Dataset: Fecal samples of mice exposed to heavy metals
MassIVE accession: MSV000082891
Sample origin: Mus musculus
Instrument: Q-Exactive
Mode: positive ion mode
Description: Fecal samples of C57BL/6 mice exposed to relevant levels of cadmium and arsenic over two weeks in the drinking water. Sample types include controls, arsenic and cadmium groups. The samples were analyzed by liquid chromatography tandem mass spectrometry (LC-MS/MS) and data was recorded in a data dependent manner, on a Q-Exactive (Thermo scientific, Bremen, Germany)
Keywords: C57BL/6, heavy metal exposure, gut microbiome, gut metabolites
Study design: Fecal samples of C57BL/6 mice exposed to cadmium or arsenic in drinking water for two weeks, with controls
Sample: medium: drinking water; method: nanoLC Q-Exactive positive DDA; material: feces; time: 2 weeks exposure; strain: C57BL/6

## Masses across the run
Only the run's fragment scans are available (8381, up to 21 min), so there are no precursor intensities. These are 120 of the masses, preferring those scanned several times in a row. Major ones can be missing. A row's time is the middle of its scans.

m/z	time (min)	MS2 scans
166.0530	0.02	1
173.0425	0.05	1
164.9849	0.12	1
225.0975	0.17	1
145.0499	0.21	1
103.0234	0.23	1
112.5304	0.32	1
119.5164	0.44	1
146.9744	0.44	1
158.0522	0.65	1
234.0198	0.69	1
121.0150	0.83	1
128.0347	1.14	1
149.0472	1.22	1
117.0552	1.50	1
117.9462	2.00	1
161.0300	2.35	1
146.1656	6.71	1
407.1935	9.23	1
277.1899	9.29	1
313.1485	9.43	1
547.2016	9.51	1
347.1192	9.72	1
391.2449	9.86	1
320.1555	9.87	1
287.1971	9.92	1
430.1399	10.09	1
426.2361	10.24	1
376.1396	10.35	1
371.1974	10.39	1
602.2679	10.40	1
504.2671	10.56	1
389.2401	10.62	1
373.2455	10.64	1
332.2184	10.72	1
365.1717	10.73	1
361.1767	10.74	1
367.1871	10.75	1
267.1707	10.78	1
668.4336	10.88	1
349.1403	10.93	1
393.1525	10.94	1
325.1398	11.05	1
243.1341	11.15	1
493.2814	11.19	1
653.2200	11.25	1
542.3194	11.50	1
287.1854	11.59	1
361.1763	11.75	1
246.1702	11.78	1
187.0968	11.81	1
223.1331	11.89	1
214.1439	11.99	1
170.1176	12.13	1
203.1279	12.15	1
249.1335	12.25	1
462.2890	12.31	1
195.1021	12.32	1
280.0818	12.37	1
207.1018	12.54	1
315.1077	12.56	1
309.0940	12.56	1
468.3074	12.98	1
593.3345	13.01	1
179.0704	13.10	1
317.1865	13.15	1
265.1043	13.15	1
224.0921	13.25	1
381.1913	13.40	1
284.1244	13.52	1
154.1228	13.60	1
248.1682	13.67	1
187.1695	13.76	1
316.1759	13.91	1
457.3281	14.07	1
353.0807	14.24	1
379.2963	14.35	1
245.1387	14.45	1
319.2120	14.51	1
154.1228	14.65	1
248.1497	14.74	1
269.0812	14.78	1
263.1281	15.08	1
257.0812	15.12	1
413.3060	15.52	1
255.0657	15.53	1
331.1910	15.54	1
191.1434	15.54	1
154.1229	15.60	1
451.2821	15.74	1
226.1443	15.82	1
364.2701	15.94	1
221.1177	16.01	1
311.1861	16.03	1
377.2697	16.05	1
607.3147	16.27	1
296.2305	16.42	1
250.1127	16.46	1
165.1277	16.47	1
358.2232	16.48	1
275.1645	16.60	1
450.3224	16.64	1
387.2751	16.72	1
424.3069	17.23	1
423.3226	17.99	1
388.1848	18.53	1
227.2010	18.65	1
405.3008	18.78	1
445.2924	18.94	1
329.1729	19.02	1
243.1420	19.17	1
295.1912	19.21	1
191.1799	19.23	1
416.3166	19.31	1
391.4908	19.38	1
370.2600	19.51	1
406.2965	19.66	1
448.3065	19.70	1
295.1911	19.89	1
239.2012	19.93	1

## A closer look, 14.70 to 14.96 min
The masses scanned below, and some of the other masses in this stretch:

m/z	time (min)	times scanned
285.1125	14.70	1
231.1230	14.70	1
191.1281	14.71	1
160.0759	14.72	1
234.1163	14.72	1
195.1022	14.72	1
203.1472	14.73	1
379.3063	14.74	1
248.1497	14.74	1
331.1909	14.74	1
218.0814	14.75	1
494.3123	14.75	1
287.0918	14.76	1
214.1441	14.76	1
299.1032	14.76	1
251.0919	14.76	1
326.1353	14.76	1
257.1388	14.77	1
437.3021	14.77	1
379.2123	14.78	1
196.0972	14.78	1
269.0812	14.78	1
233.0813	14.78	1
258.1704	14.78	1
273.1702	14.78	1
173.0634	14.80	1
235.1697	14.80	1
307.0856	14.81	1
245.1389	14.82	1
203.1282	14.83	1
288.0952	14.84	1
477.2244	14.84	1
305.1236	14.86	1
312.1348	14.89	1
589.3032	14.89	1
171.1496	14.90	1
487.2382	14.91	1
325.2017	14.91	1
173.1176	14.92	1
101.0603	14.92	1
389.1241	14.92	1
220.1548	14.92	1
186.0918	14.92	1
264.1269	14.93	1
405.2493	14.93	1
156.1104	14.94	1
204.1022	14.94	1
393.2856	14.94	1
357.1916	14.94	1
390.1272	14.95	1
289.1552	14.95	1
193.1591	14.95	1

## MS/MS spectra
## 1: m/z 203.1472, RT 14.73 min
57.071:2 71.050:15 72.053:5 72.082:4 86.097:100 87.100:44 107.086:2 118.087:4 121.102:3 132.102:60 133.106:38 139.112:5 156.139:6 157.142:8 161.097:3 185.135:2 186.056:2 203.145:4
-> Ion C10H20NO3+, likely [M+H]+ of C10H19NO3; structure open. (p = 0.92) Likely class: Carboxylic acids and derivatives. What was isolated is the M+1 isotope of that ion.

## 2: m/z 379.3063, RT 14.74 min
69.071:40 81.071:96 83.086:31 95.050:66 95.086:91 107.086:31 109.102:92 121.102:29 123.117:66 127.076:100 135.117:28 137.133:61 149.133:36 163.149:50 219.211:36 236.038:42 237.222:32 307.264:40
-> Low-mass fragments fit 163.149 C12H19+, 149.133 C11H17+, 137.133 C10H17+, 135.117 C10H15+, 127.076 C7H11O2+, 123.117 C9H15+, 121.102 C9H13+, 109.102 C8H13+, 107.086 C8H11+, 95.086 C7H11+, 95.050 C6H7O+, 83.086 C6H11+, 81.071 C6H9+, 69.071 C5H9+.

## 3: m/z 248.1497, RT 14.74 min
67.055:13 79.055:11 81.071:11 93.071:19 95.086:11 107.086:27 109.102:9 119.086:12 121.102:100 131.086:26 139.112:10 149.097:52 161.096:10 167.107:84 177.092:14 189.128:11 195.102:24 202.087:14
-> Ion C11H22NO5+, likely [M+NH4]+ of C11H18O5; structure open. (p = 0.97).
Assigned peaks: 195.102: C11H15O3+; 177.092: C11H13O2+; 167.107: C10H15O2+; 149.097: C10H13O+; 139.112: C9H15O+; 131.086: C10H11+; 121.102: C9H13+; 119.086: C9H11+; 109.102: C8H13+; 107.086: C8H11+; 95.086: C7H11+; 93.071: C7H9+; 81.071: C6H9+; 79.055: C6H7+; 67.055: C5H7+

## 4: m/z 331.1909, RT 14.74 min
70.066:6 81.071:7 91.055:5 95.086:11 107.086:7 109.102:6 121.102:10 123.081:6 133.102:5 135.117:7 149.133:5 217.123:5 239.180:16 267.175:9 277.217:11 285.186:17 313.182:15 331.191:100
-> Mass differences fit H2O to 313.182, CH2O2 to 285.186, CH2O2 + H2O to 267.175. Low-mass fragments fit 149.133 C11H17+, 135.117 C10H15+, 133.102 C10H13+, 123.081 C8H11O+, 121.102 C9H13+, 109.102 C8H13+, 107.086 C8H11+, 95.086 C7H11+, 91.055 C7H7+, 81.071 C6H9+, 70.066 C4H8N+.

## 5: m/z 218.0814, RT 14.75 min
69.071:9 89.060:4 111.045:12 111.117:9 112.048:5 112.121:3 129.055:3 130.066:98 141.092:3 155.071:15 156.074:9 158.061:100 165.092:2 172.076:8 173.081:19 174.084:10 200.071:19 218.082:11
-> Composition C12H12NO3+; not identified further. (p = 1.00). Likely class: Indoles and derivatives.
Assigned peaks: 218.082: C12H12NO3+ (precursor); 200.071: C12H10NO2+; 172.076: C11H10NO+; 158.061: C10H8NO+; 130.066: C9H8N+; 111.045: C6H7O2+

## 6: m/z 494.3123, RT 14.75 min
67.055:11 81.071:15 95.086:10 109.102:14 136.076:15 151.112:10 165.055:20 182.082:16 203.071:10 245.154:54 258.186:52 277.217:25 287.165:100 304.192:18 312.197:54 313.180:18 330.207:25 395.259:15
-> Ion C27H44NO7+, likely [M+H]+ of C27H43NO7; structure open. (p = 0.87).
Assigned peaks: 395.259: C26H35O3+; 330.207: C20H28NO3+; 304.192: C18H26NO3+; 287.165: C18H23O3+; 277.217: C18H29O2+; 258.186: C17H24NO+; 245.154: C16H21O2+; 203.071: C12H11O3+; 182.082: C9H12NO3+; 165.055: C9H9O3+; 151.112: C10H15O+; 136.076: C8H10NO+; 109.102: C8H13+; 95.086: C7H11+; 81.071: C6H9+; 67.055: C5H7+

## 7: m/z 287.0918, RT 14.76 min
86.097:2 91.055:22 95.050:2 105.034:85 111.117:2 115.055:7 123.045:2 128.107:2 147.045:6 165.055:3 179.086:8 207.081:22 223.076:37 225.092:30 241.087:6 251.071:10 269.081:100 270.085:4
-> Ion C16H15O5+, likely [M+H]+ of C16H14O5; structure open. (p = 0.84).
Assigned peaks: 269.081: C16H13O4+; 251.071: C16H11O3+; 241.087: C15H13O3+; 225.092: C15H13O2+; 223.076: C15H11O2+; 207.081: C15H11O+; 179.086: C14H11+; 147.045: C9H7O2+; 115.055: C9H7+; 105.034: C7H5O+; 91.055: C7H7+

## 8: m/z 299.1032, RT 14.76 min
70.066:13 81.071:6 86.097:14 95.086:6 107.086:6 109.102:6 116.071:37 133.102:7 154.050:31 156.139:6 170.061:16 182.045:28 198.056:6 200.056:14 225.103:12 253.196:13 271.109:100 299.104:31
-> Best ion formula, uncertain: C16H15N2O4+. (p = 0.59).
Assigned peaks: 299.104: C16H15N2O4+ (precursor); 271.109: C15H15N2O3+; 225.103: C14H13N2O+; 198.056: C12H8NO2+; 182.045: C8H8NO4+; 170.061: C11H8NO+; 154.050: C7H8NO3+; 107.086: C8H11+; 81.071: C6H9+; 70.066: C4H8N+

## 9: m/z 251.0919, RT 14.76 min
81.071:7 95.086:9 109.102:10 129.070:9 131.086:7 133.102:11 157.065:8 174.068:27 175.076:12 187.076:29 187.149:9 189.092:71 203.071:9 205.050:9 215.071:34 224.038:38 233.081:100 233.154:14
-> Ion C13H15O5+, likely [M+H]+ of C13H14O5; structure open. (p = 0.97).
Assigned peaks: 233.081: C13H13O4+; 215.071: C13H11O3+; 205.050: C11H9O4+; 203.071: C12H11O3+; 189.092: C12H13O2+; 187.076: C12H11O2+; 175.076: C11H11O2+; 174.068: C11H10O2+•; 157.065: C11H9O+; 133.102: C10H13+; 131.086: C10H11+; 129.070: C10H9+; 95.086: C7H11+; 81.071: C6H9+

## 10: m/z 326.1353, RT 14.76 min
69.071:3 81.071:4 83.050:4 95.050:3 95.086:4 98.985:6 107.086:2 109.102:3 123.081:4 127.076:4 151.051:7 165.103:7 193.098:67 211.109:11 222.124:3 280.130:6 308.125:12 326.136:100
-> Ion C14H20N3O6+, likely [M+H]+ of C14H19N3O6; structure open. (p = 0.94). Likely class: Carboxylic acids and derivatives.
Assigned peaks: 326.136: C14H20N3O6+ (precursor); 308.125: C14H18N3O5+; 280.130: C13H18N3O4+; 211.109: C10H15N2O3+; 193.098: C10H13N2O2+; 165.103: C9H13N2O+; 151.051: C7H7N2O2+; 127.076: C7H11O2+; 123.081: C8H11O+; 109.102: C8H13+; 95.086: C7H11+; 95.050: C6H7O+; 83.050: C5H7O+; 81.071: C6H9+; 69.071: C5H9+

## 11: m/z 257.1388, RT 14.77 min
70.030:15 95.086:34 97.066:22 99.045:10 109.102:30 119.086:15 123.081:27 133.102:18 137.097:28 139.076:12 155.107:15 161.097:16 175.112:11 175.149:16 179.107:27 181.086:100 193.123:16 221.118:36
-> Ion C13H21O5+, likely [M+H]+ of C13H20O5; structure open. (p = 0.75).
Assigned peaks: 221.118: C13H17O3+; 193.123: C12H17O2+; 181.086: C10H13O3+; 179.107: C11H15O2+; 175.112: C12H15O+; 161.097: C11H13O+; 155.107: C9H15O2+; 139.076: C8H11O2+; 137.097: C9H13O+; 133.102: C10H13+; 123.081: C8H11O+; 119.086: C9H11+; 109.102: C8H13+; 99.045: C5H7O2+; 97.066: C6H9O+; 95.086: C7H11+

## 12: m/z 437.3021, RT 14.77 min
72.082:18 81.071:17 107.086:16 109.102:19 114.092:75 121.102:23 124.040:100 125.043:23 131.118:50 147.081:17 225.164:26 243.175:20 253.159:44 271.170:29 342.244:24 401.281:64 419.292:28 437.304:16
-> Ion C24H41N2O5+, likely [M+H]+ of C24H40N2O5; structure open. (p = 0.93).
Assigned peaks: 437.304: C24H41N2O5+ (precursor); 419.292: C24H39N2O4+; 401.281: C24H37N2O3+; 342.244: C22H32NO2+; 243.175: C17H23O+; 225.164: C17H21+; 147.081: C10H11O+; 131.118: C6H15N2O+; 124.040: C6H6NO2+; 121.102: C9H13+; 114.092: C6H12NO+; 109.102: C8H13+; 107.086: C8H11+; 81.071: C6H9+; 72.082: C4H10N+

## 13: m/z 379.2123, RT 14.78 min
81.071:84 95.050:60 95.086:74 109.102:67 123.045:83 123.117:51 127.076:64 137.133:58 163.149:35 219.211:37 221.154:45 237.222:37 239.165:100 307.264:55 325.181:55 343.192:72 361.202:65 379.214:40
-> Ion C21H31O6+, likely [M+H]+ of C21H30O6; structure open. (p = 0.81).
Assigned peaks: 379.214: C21H31O6+ (precursor); 361.202: C21H29O5+; 343.192: C21H27O4+; 325.181: C21H25O3+; 239.165: C14H23O3+; 221.154: C14H21O2+; 219.211: C16H27+; 163.149: C12H19+; 137.133: C10H17+; 127.076: C7H11O2+; 123.117: C9H15+; 123.045: C7H7O2+; 109.102: C8H13+; 95.086: C7H11+; 95.050: C6H7O+; 81.071: C6H9+

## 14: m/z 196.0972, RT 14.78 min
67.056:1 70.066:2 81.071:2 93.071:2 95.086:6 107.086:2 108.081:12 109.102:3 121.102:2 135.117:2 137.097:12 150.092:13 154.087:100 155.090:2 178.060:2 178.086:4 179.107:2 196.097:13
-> Ion C10H14NO3+, likely [M+H]+ of C10H13NO3; structure open. (p = 0.84).
Assigned peaks: 196.097: C10H14NO3+ (precursor); 154.087: C8H12NO2+; 150.092: C9H12NO+; 137.097: C9H13O+; 108.081: C7H10N+; 95.086: C7H11+

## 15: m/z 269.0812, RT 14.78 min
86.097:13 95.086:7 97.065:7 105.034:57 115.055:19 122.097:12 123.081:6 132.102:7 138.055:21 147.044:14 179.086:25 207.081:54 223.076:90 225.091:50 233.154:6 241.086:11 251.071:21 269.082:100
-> Appears at about the same time as scan 7, and together they fit one molecule, C16H14O5, as [M+H]+ there and [M+H-H2O]+ here. That would make the ion C16H13O4+.
Assigned peaks: 269.082: C16H13O4+ (precursor); 251.071: C16H11O3+; 241.086: C15H13O3+; 225.091: C15H13O2+; 223.076: C15H11O2+; 207.081: C15H11O+; 179.086: C14H11+; 147.044: C9H7O2+; 115.055: C9H7+; 105.034: C7H5O+

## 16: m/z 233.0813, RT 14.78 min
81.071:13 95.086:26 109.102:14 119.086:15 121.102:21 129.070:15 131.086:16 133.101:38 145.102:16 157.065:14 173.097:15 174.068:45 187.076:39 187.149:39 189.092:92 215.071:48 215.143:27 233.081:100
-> Appears at about the same time as scan 9, and together they fit one molecule, C13H14O5, as [M+H]+ there and [M+H-H2O]+ here. So this ion is probably C13H13O4+.
Assigned peaks: 233.081: C13H13O4+ (precursor); 215.071: C13H11O3+; 189.092: C12H13O2+; 187.076: C12H11O2+; 174.068: C11H10O2+•; 157.065: C11H9O+; 145.102: C11H13+; 133.101: C10H13+; 131.086: C10H11+; 129.070: C10H9+; 119.086: C9H11+; 81.071: C6H9+

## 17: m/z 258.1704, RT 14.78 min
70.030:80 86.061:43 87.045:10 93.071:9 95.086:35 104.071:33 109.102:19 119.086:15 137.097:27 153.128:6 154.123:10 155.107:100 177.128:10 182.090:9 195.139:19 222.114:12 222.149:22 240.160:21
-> Composition C13H24NO4+; not identified further. (p = 0.99).
Assigned peaks: 240.160: C13H22NO3+; 195.139: C12H19O2+; 177.128: C12H17O+; 155.107: C9H15O2+; 154.123: C9H16NO+; 153.128: C10H17O+; 137.097: C9H13O+; 119.086: C9H11+; 109.102: C8H13+; 104.071: C4H10NO2+; 95.086: C7H11+; 93.071: C7H9+; 87.045: C4H7O2+; 86.061: C4H8NO+; 70.030: C3H4NO+

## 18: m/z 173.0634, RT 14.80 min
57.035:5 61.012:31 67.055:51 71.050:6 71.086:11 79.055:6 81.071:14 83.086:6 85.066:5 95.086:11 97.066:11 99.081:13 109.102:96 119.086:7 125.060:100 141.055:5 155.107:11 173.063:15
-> Ion C8H13O2S+, likely [M+H]+ of C8H12O2S; structure open. (p = 0.87).
Assigned peaks: 173.063: C8H13O2S+ (precursor); 125.060: C7H9O2+; 109.102: C8H13+; 99.081: C6H11O+; 97.066: C6H9O+; 95.086: C7H11+; 85.066: C5H9O+; 83.086: C6H11+; 81.071: C6H9+; 79.055: C6H7+; 71.086: C5H11+; 71.050: C4H7O+; 67.055: C5H7+; 61.012: C2H5S+; 57.035: C3H5O+

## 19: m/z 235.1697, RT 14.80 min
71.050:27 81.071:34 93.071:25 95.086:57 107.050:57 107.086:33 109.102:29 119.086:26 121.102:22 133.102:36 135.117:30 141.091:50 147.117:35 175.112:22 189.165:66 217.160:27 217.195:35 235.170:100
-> Ion C15H23O2+, likely [M+H]+ of C15H22O2; structure open. (p = 0.87).
Assigned peaks: 235.170: C15H23O2+ (precursor); 217.160: C15H21O+; 189.165: C14H21+; 175.112: C12H15O+; 147.117: C11H15+; 141.091: C8H13O2+; 135.117: C10H15+; 133.102: C10H13+; 121.102: C9H13+; 119.086: C9H11+; 109.102: C8H13+; 107.086: C8H11+; 107.050: C7H7O+; 95.086: C7H11+; 93.071: C7H9+; 81.071: C6H9+; 71.050: C4H7O+

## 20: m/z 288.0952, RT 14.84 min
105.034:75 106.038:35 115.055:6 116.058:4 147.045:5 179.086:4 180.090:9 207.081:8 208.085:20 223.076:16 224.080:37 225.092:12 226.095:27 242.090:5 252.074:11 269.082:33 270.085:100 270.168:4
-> Mass differences fit H2O to 270.085, 2 H2O to 252.074, CH2O2 + H2O to 224.080.

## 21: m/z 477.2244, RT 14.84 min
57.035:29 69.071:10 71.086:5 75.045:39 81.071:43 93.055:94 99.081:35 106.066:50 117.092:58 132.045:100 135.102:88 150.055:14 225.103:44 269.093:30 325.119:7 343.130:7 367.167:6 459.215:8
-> Ion C24H33N2O8+, likely [M+H]+ of C24H32N2O8; structure open. (p = 0.73).
Assigned peaks: 459.215: C24H31N2O7+; 367.167: C21H23N2O4+; 343.130: C18H19N2O5+; 269.093: C15H13N2O3+; 225.103: C14H13N2O+; 150.055: C8H8NO2+; 135.102: C6H15O3+; 132.045: C8H6NO+; 117.092: C6H13O2+; 106.066: C7H8N+; 99.081: C6H11O+; 93.055: C3H9O3+; 81.071: C6H9+; 75.045: C3H7O2+; 71.086: C5H11+; 69.071: C5H9+; 57.035: C3H5O+

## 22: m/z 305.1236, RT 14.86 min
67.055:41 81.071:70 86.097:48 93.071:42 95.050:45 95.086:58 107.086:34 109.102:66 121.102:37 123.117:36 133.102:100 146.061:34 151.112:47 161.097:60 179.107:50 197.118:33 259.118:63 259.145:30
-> Mass differences fit CH2O2 to 259.118. Low-mass fragments fit 109.102 C8H13+, 107.086 C8H11+, 95.086 C7H11+, 95.050 C6H7O+, 93.071 C7H9+, 86.097 C5H12N+, 81.071 C6H9+, 67.055 C5H7+.

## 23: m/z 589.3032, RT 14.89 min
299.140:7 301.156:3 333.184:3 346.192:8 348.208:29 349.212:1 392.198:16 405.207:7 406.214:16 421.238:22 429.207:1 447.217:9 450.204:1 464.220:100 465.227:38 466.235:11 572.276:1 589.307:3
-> Ion C33H41N4O6+, likely [M+H]+ of C33H40N4O6; structure open. (p = 0.86). Likely class: Tetrapyrroles and derivatives.
Assigned peaks: 589.307: C33H41N4O6+ (precursor); 466.235: C26H32N3O5+; 465.227: C26H31N3O5+•; 464.220: C26H30N3O5+; 421.238: C25H31N3O3+•; 406.214: C24H28N3O3+; 392.198: C23H26N3O3+; 348.208: C22H26N3O+; 346.192: C22H24N3O+; 299.140: C17H19N2O3+
Possible structures for C33H40N4O6 [M+H]+ (probability): 0.13 CC=C1C(=CC2=NC(=Cc3[nH]c(CC4NC(=O)C(CC)=C4C)c(C)c3CCC(=O)O)C(CCC(=O)O)=C2C)NC(=O)C1C (in silico); 0.87 none of these

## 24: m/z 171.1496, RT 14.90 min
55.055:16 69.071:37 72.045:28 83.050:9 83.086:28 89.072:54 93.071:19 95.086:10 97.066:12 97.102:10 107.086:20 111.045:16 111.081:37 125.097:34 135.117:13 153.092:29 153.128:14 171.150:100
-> Composition C9H19N2O+; not identified further. This ion alone may not settle the call. (p = 0.91).
Assigned peaks: 171.150: C9H19N2O+ (precursor); 125.097: C8H13O+; 111.081: C7H11O+; 107.086: C8H11+; 97.102: C7H13+; 97.066: C6H9O+; 95.086: C7H11+; 93.071: C7H9+; 89.072: C3H9N2O+; 83.086: C6H11+; 83.050: C5H7O+; 72.045: C3H6NO+; 69.071: C5H9+; 55.055: C4H7+

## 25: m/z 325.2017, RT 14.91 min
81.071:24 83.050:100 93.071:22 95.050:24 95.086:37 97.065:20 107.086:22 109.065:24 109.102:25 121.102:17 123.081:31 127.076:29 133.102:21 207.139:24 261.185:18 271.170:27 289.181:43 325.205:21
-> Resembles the [M+H-H2O]+ spectrum of FA 18:2;O3 (m/z 311.2217); the precursor differs by +O -H2. 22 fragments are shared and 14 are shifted. That gives C18H29O5+. The formula is firmer than the structure.
Assigned peaks: 325.205: C18H29O5+ (precursor); 289.181: C18H25O3+; 271.170: C18H23O2+; 133.102: C10H13+; 123.081: C8H11O+; 121.102: C9H13+; 109.102: C8H13+; 109.065: C7H9O+; 107.086: C8H11+; 97.065: C6H9O+; 95.086: C7H11+; 95.050: C6H7O+; 93.071: C7H9+; 83.050: C5H7O+; 81.071: C6H9+

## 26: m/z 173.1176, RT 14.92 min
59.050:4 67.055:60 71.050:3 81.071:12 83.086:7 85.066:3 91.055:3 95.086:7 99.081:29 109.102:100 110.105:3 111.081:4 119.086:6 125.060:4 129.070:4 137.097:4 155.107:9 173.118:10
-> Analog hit: FA 9:2 | [M+H]+ | delta +18.0106 | +H2O. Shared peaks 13, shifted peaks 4. Ion formula C9H17O3+. Probably water added: a hydrated form, or a less dehydrated ion of the same compound; the site is not known. The link is tentative.
Assigned peaks: 173.118: C9H17O3+ (precursor); 155.107: C9H15O2+; 137.097: C9H13O+; 119.086: C9H11+; 111.081: C7H11O+; 109.102: C8H13+; 99.081: C6H11O+; 95.086: C7H11+; 91.055: C7H7+; 85.066: C5H9O+; 83.086: C6H11+; 81.071: C6H9+; 71.050: C4H7O+; 67.055: C5H7+; 59.050: C3H7O+

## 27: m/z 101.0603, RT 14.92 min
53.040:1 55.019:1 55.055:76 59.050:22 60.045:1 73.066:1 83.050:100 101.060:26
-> Ion C5H9O2+, likely [M+H]+ of C5H8O2; structure open. (p = 0.95). Likely class: Lactones.
Assigned peaks: 101.060: C5H9O2+ (precursor); 83.050: C5H7O+; 59.050: C3H7O+; 55.055: C4H7+
Possible structures for C5H8O2 [M+H]+ (probability): 0.47 5-valerolactone, O=C1CCCCO1; 0.09 pent-2-enoic acid, CCC=CC(=O)O; 0.05 4-ethyloxetan-2-one, CCC1CC(=O)O1; 0.39 none of these

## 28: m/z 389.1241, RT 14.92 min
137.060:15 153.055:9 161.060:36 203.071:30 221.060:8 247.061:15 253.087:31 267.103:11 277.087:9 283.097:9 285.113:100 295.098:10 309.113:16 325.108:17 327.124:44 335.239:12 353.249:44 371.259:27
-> Ion C20H21O8+, likely [M+H]+ of C20H20O8; structure open. (p = 0.85).
Assigned peaks: 327.124: C19H19O5+; 325.108: C19H17O5+; 309.113: C19H17O4+; 295.098: C18H15O4+; 285.113: C17H17O4+; 283.097: C17H15O4+; 277.087: C18H13O3+; 267.103: C17H15O3+; 253.087: C16H13O3+; 247.061: C13H11O5+; 221.060: C15H9O2+; 203.071: C12H11O3+; 161.060: C10H9O2+; 153.055: C8H9O3+; 137.060: C8H9O2+
Possible structures for C20H20O8 [M+H]+ (probability): 0.11 COc1cc(C2OC(O)C3C(c4ccc(O)c(OC)c4)OC(=O)C23)ccc1O; 0.89 none of these

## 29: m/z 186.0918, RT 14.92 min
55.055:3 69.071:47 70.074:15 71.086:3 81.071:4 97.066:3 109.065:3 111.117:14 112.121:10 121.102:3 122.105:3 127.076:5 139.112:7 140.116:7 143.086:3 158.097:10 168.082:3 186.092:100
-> Best ion formula, uncertain: C12H12NO+.

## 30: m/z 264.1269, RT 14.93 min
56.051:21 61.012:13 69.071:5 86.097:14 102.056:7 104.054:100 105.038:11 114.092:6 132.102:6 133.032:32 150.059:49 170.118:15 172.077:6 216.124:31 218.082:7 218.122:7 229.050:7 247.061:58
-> Ion C11H22NO4S+, likely [M+H]+ of C11H21NO4S; structure open. (p = 1.00). Likely class: Carboxylic acids and derivatives.
Assigned peaks: 218.122: C10H20NO2S+; 216.124: C10H18NO4+; 170.118: C9H16NO2+; 150.059: C5H12NO2S+; 133.032: C5H9O2S+; 132.102: C6H14NO2+; 114.092: C6H12NO+; 105.038: C4H9OS+; 104.054: C4H10NS+; 102.056: C4H8NO2+; 86.097: C5H12N+; 69.071: C5H9+; 61.012: C2H5S+; 56.051: C3H6N+

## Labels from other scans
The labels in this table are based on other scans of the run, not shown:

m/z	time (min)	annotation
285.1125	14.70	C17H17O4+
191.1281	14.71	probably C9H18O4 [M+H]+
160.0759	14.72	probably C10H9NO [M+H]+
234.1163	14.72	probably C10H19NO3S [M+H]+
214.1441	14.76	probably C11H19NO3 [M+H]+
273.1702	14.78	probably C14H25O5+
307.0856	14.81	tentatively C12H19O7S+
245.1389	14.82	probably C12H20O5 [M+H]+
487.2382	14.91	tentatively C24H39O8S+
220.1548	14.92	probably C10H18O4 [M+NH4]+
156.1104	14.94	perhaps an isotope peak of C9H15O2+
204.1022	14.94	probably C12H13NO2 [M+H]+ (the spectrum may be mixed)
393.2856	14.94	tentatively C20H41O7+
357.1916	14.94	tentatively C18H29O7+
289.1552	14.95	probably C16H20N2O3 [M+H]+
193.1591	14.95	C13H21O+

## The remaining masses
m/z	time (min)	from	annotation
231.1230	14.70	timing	probably [M+H]+ of the molecule that gives 248.1497 (C11H18O5)
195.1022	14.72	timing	probably [M+H-2H2O]+ of the molecule that gives 248.1497 (C11H18O5)
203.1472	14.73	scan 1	perhaps an isotope peak of C10H20NO3+
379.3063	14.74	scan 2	unassigned
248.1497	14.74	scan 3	probably C11H18O5 [M+NH4]+
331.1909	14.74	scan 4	unassigned
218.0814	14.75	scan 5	C12H12NO3+
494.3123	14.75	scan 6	probably C27H43NO7 [M+H]+
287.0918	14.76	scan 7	probably C16H14O5 [M+H]+
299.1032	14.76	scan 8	tentatively C16H15N2O4+
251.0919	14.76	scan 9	probably C13H14O5 [M+H]+
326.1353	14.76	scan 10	probably C14H19N3O6 [M+H]+
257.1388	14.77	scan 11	probably C13H20O5 [M+H]+
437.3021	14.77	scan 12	probably C24H40N2O5 [M+H]+
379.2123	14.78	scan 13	probably C21H30O6 [M+H]+
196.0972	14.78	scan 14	probably C10H13NO3 [M+H]+
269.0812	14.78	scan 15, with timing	probably [M+H-H2O]+ of the molecule that gives 287.0918 (C16H14O5)
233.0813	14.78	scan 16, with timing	probably [M+H-H2O]+ of the molecule that gives 251.0919 (C13H14O5)
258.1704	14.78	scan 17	C13H24NO4+
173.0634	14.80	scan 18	probably C8H12O2S [M+H]+
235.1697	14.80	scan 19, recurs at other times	probably C15H22O2 [M+H]+ (perhaps background, or a peak's tail)
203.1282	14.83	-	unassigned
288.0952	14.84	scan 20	unassigned
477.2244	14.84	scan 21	probably C24H32N2O8 [M+H]+
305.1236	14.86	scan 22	unassigned
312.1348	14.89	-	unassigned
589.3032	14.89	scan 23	probably C33H40N4O6 [M+H]+
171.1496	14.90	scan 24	probably C9H19N2O+
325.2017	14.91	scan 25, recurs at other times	C18H29O5+ (perhaps background, or a peak's tail)
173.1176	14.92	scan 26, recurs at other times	C9H17O3+ (perhaps background, or a peak's tail)
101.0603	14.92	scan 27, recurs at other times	probably C5H8O2 [M+H]+ (perhaps background, or a peak's tail)
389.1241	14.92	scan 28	probably C20H20O8 [M+H]+
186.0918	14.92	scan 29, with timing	probably [M+H-H2O]+ of the molecule that gives 204.1022 (C12H13NO2)
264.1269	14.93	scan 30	probably C11H21NO4S [M+H]+
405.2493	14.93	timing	probably [2M+H]+ of the molecule that gives 220.1548 (C10H18O4)
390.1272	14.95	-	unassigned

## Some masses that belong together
- At 14.74 min, 3 masses probably come from one molecule, C11H18O5: 248.1497 [M+NH4]+, 231.1230 [M+H]+ and 195.1022 [M+H-2H2O]+.
- At 14.76 min, 2 masses probably come from one molecule, C16H14O5: 287.0918 [M+H]+ and 269.0812 [M+H-H2O]+.
- At 14.76 min, 2 masses probably come from one molecule, C13H14O5: 251.0919 [M+H]+ and 233.0813 [M+H-H2O]+.
- At 14.92 min, 2 masses probably come from one molecule, C10H18O4: 220.1548 [M+NH4]+ and 405.2493 [2M+H]+.
- At 14.94 min, 2 masses probably come from one molecule, C12H13NO2: 204.1022 [M+H]+ and 186.0918 [M+H-H2O]+.